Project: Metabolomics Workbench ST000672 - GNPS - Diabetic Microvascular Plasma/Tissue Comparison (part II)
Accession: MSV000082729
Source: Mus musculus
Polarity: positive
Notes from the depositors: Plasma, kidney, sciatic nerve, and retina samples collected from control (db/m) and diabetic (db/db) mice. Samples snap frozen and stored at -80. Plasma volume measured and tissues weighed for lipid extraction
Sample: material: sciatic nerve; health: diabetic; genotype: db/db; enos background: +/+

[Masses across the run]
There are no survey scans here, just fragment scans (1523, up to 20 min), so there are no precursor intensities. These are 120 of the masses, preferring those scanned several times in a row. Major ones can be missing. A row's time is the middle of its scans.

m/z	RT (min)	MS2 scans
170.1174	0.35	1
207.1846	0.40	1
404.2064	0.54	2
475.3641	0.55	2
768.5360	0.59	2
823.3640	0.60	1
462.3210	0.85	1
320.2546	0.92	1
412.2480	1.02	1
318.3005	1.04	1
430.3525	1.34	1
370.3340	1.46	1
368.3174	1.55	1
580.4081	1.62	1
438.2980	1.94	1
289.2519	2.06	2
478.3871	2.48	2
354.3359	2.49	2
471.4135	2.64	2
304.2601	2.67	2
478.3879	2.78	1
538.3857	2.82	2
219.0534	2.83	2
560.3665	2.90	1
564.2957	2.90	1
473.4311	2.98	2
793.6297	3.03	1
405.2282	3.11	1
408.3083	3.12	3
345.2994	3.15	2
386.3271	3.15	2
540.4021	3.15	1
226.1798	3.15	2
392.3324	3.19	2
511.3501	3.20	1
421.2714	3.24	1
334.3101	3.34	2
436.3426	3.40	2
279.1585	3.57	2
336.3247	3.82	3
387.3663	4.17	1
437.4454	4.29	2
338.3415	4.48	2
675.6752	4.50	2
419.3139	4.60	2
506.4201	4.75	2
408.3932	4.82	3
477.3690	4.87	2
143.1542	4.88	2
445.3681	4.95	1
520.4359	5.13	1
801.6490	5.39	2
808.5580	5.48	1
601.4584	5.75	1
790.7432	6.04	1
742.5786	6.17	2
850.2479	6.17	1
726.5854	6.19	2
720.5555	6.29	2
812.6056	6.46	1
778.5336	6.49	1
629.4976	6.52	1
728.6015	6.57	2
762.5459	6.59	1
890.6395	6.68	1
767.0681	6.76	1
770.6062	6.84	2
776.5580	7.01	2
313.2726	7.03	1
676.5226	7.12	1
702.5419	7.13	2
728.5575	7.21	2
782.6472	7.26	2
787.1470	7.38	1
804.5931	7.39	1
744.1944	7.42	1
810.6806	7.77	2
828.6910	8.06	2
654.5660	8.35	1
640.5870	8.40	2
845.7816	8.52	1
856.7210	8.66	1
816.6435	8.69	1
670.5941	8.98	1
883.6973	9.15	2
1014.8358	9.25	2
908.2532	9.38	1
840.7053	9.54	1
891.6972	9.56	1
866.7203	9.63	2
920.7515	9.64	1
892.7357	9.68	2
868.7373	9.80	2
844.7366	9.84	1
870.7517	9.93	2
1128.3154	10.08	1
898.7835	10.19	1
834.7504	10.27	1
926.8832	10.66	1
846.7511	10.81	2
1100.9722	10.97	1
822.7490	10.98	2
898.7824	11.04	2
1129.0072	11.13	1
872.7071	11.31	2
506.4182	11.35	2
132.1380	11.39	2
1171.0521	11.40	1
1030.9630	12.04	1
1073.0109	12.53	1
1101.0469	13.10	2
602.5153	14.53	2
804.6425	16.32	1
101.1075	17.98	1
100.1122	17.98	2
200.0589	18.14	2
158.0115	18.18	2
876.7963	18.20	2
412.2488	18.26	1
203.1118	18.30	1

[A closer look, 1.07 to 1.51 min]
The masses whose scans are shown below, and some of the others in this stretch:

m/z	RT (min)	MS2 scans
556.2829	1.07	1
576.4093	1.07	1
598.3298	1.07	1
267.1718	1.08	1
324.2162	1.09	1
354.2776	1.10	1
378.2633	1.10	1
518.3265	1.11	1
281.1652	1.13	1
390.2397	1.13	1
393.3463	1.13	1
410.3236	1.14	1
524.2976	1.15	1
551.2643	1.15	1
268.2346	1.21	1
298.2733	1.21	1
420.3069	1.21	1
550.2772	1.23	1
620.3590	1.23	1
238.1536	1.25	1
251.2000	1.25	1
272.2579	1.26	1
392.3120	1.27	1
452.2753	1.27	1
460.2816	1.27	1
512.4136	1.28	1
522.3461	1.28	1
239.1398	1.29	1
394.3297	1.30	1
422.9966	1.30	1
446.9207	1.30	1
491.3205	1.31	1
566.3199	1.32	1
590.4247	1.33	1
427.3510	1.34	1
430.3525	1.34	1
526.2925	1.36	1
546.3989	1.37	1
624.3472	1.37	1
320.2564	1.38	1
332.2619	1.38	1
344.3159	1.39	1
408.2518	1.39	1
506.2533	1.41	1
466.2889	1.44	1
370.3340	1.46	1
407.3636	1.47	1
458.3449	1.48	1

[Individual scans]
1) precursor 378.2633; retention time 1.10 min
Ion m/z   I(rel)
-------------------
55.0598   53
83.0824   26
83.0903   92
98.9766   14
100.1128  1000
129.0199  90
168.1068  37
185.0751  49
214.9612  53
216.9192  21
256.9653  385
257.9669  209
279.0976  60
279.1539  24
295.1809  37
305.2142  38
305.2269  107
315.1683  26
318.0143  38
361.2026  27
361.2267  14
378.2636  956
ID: C22H36NO4+; most likely C22H35NO4 as [M+H]+. No structure assigned. Likely class: Benzene and substituted derivatives. A better scan would help confirm this.
Possible structures for C22H35NO4 [M+H]+ (probability):
CCCCCCCCOC(=O)c1ccccc1C(=O)OCCN(CC)CC 14%
not listed 86%
Peak assignments:
m/z 378.2636 C22H36NO4+ precursor
m/z 100.1128 C6H14N+

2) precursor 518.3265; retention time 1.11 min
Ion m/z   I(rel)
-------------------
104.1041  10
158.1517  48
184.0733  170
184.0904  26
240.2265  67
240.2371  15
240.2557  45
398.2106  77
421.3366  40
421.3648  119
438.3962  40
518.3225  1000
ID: Best ion formula, uncertain: C26H49NO7P+. A better scan would help confirm this.

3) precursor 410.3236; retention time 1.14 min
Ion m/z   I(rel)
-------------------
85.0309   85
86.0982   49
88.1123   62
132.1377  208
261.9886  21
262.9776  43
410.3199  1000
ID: By mass alone: 132.1377 C7H18NO+, 88.1123 C5H14N+. No confident formula. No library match.

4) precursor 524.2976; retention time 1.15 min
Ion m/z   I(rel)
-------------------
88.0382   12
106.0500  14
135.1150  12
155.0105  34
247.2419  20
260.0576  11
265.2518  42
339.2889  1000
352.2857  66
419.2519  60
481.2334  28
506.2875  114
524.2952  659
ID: A weak lead: LPS 18:1, C24H46NO9P, [M+H]+.
Peak assignments:
m/z 524.2952 C24H47NO9P+ precursor
m/z 506.2875 C24H45NO8P+ (H2O lost)
m/z 352.2857 C21H38NO3+ (C3H9O6P lost)
m/z 339.2889 C21H39O3+ (C3H8NO6P lost)
m/z 265.2518 C18H33O+

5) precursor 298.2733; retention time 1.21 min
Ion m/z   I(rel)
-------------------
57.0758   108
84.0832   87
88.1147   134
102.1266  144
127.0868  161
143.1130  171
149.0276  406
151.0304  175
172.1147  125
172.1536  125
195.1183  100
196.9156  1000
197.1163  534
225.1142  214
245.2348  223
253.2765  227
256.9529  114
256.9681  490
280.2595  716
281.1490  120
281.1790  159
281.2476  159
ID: Precursor loses NH3 to 281.2476. By mass alone: 102.1266 C6H16N+. No confident formula. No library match.

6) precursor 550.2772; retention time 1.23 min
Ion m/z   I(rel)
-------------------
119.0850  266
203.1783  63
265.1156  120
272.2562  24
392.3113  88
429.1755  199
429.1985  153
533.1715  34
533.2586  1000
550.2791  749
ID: Best ion formula, uncertain: C27H44NNaO7P+. The selected precursor is its M+2 isotope peak.

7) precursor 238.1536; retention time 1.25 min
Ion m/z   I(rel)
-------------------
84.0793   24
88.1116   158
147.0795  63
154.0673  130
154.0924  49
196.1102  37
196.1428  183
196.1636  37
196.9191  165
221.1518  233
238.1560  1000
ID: Precursor loses C2H2O to 196.1428. By mass alone: 88.1116 C5H14N+. No confident formula. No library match.

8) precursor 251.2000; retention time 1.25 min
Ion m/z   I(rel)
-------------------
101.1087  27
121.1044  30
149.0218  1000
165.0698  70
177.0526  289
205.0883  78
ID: Ion formula C16H27O2+; adduct and structure open. A better scan would help confirm this. Some main peaks are unassigned, so the spectrum may be mixed.

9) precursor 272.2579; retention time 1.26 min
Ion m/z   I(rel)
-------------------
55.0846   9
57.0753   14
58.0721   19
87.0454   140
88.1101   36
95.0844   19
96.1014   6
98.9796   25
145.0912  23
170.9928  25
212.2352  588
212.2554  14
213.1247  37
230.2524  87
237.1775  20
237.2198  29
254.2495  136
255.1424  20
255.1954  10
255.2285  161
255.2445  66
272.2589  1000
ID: Best ion formula, uncertain: C16H34NO2+. A better scan would help confirm this.

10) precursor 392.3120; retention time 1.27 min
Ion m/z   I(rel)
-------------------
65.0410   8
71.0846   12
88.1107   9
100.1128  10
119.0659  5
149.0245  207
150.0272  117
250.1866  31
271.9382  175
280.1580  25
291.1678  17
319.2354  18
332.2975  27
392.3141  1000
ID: Best ion formula, uncertain: C22H43NNaO3+. This ion alone may not settle the call.

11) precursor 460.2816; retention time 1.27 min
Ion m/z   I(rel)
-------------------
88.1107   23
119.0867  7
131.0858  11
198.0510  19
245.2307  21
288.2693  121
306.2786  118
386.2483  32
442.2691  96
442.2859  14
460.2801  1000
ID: Tentative formulas, best first: C23H43NO6P+ 0.81. If right, neutral C23H42NO6P, [M+H]+. If C23H43NO6P+: fragment formulas: 442.2691 C23H41NO5P+, 386.2483 C20H37NO4P+, 306.2786 C20H36NO+, 288.2693 C20H34N+, 198.0510 C5H13NO5P+, 131.0858 C10H11+, 119.0867 C9H11+. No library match.

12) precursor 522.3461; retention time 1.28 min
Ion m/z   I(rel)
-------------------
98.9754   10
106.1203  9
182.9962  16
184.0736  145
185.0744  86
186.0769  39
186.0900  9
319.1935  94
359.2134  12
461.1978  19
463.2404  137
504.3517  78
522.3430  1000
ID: Best ion formula, uncertain: C26H51NO7P+. The selected precursor is its M+2 isotope peak.

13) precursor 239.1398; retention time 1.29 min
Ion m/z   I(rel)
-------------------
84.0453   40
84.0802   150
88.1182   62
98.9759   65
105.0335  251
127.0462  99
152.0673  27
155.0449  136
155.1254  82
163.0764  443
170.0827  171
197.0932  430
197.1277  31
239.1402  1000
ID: Precursor loses C3H6 to 197.0932. By mass alone: 84.0802 C5H10N+, 84.0453 C4H6NO+. Tentative formulas, best first: C12H19N2O3+ 0.26. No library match.

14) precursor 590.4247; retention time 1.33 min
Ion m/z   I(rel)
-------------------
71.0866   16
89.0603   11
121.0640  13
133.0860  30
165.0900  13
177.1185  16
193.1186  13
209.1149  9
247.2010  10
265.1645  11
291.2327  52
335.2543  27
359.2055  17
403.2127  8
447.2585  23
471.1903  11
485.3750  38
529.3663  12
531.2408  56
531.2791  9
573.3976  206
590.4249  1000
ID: [M+NH4]+ of C31H56O9; a weak lead is CCCCCCCCCc1ccc(OCCOCCOCCOCCOCCOCCOCCOCCO)cc1 or something close to it. Likely class: Phenol ethers.
Possible structures for C31H56O9 [M+NH4]+ (probability):
CCCCCCCCCc1ccc(OCCOCCOCCOCCOCCOCCOCCOCCO)cc1 43%
CCCCCCC(C)(C)c1ccc(OCCOCCOCCOCCOCCOCCOCCOCCO)cc1 11%
CCCCC(CCCC)c1ccc(OCCOCCOCCOCCOCCOCCOCCOCCO)cc1 4%
CCC(C)CCC(CC)c1ccc(OCCOCCOCCOCCOCCOCCOCCOCCO)cc1 4%
not listed 38%
Peak assignments:
m/z 590.4249 C31H60NO9+ precursor
m/z 573.3976 C31H57O9+ (NH3 lost)
m/z 447.2585 C22H39O9+ (C9H21N lost)
m/z 359.2055 C18H31O7+
m/z 291.2327 C19H31O2+
m/z 265.1645 C12H25O6+
m/z 165.0900 C10H13O2+
m/z 121.0640 C8H9O+
m/z 71.0866 C5H11+

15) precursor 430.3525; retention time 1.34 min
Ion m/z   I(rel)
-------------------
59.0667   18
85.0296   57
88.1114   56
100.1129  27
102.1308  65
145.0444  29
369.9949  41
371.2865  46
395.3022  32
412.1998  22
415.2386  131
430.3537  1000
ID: By mass alone: 100.1129 C6H14N+, 88.1114 C5H14N+, 85.0296 C4H5O2+. No confident formula. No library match.

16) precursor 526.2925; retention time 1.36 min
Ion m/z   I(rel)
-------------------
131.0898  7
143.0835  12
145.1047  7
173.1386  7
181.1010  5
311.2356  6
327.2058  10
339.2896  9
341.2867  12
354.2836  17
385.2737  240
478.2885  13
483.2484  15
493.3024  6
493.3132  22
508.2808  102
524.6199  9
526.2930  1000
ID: Likely the lipid LPE 22:6 (C27H44NO7P, [M+H]+).
Peak assignments:
m/z 526.2930 C27H45NO7P+ precursor
m/z 508.2808 C27H43NO6P+ (H2O lost)
m/z 483.2484 C25H40O7P+ (C2H5N lost)
m/z 385.2737 C25H37O3+ (C2H8NO4P lost)
m/z 327.2058 C18H32O3P+ (C9H13NO4 lost)

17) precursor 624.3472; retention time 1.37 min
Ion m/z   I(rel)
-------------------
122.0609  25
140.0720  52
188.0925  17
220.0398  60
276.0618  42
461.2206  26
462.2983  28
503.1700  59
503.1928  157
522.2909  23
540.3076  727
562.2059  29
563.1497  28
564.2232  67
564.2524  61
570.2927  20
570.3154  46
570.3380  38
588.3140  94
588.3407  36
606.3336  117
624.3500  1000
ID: Tentative formulas, best first: C31H50N3O10+ 0.15. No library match.

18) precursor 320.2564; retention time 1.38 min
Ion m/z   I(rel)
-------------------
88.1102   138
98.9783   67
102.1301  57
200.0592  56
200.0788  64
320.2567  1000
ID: Best ion formula, uncertain: C20H34NO2+. A better scan would help confirm this.

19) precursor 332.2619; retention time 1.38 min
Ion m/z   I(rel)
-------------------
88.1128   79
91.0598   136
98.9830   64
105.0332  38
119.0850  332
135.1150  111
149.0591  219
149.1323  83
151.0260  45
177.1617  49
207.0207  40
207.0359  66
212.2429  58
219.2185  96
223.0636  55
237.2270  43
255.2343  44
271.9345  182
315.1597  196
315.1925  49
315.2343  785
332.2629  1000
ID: By mass alone: 119.0850 C9H11+, 88.1128 C5H14N+. Tentative formulas, best first: C18H38NO2S+ 0.18. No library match.

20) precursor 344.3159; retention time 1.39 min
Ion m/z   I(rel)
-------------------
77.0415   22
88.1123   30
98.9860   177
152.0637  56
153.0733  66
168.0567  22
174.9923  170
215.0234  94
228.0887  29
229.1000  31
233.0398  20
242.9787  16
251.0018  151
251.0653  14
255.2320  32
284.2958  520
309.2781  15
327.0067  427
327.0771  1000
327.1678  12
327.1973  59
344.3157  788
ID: C20H42NO3+; most likely C20H41NO3 as [M+H]+. No structure assigned. Some main peaks are unassigned, so the spectrum may be mixed.

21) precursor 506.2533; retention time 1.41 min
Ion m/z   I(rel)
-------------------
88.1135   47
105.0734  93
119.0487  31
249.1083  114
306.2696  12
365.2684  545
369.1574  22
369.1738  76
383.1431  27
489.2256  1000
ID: Best ion formula, uncertain: C30H36NO6+.
Peak assignments:
m/z 489.2256 C30H33O6+ (NH3 lost)

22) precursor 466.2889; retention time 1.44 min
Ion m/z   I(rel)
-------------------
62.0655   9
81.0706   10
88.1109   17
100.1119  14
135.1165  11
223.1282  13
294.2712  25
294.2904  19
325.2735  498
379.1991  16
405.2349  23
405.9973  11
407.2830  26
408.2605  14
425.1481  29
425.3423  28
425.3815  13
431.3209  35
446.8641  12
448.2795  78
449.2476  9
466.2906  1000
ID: LPE 17:1, C22H44NO7P, [M+H]+; lysophosphatidylethanolamine by its class-specific fragments.
Peak assignments:
m/z 466.2906 C22H45NO7P+ precursor
m/z 448.2795 C22H43NO6P+ (H2O lost)
m/z 325.2735 C20H37O3+ (C2H8NO4P lost)

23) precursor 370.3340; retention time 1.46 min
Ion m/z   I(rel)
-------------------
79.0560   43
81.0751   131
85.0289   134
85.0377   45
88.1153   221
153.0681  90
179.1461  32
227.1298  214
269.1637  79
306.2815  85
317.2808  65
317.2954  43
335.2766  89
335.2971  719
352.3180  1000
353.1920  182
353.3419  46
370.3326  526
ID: Precursor loses H2O + NH3 to 335.2971. By mass alone: 85.0289 C4H5O2+. No confident formula. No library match.

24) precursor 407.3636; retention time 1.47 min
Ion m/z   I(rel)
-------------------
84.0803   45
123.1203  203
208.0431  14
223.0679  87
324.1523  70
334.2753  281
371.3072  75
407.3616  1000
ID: Best ion formula, uncertain: C25H47N2O2+.

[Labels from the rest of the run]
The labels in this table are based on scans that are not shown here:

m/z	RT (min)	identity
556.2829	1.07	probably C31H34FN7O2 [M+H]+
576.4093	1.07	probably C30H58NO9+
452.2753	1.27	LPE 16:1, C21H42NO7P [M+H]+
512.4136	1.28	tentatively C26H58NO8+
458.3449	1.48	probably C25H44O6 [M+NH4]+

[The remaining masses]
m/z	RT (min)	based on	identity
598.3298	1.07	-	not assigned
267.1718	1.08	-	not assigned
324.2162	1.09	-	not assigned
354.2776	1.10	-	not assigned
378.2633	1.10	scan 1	probably C22H35NO4 [M+H]+
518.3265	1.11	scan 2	tentatively C26H49NO7P+
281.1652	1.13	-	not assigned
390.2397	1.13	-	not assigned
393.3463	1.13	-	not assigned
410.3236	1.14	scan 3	not assigned
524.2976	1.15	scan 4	tentatively LPS 18:1, C24H46NO9P [M+H]+
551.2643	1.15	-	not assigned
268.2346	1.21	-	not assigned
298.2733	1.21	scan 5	not assigned
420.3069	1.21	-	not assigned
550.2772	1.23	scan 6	perhaps an isotope peak of C27H44NNaO7P+
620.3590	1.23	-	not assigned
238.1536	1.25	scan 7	not assigned
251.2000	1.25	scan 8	probably C16H27O2+ (the spectrum may be mixed)
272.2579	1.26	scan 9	tentatively C16H34NO2+
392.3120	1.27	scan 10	tentatively C22H43NNaO3+
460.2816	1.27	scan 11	not assigned
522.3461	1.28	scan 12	perhaps an isotope peak of C26H51NO7P+
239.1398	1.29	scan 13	not assigned
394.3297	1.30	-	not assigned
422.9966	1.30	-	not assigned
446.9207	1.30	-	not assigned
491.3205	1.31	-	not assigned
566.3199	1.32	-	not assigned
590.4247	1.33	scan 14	tentatively CCCCCCCCCc1ccc(OCCOCCOCCOCCOCCOCCOCCOCCO)cc1 or an isomer, C31H56O9 [M+NH4]+, usually a lab contaminant
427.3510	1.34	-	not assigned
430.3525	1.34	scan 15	not assigned
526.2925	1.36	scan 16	likely LPE 22:6, C27H44NO7P [M+H]+
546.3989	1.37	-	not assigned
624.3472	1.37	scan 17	not assigned
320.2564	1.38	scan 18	tentatively C20H34NO2+
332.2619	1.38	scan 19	not assigned
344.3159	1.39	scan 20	probably C20H41NO3 [M+H]+ (the spectrum may be mixed)
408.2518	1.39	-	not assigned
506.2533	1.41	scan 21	tentatively C30H36NO6+
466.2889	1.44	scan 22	LPE 17:1, C22H44NO7P [M+H]+
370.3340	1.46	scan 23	not assigned
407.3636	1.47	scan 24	tentatively C25H47N2O2+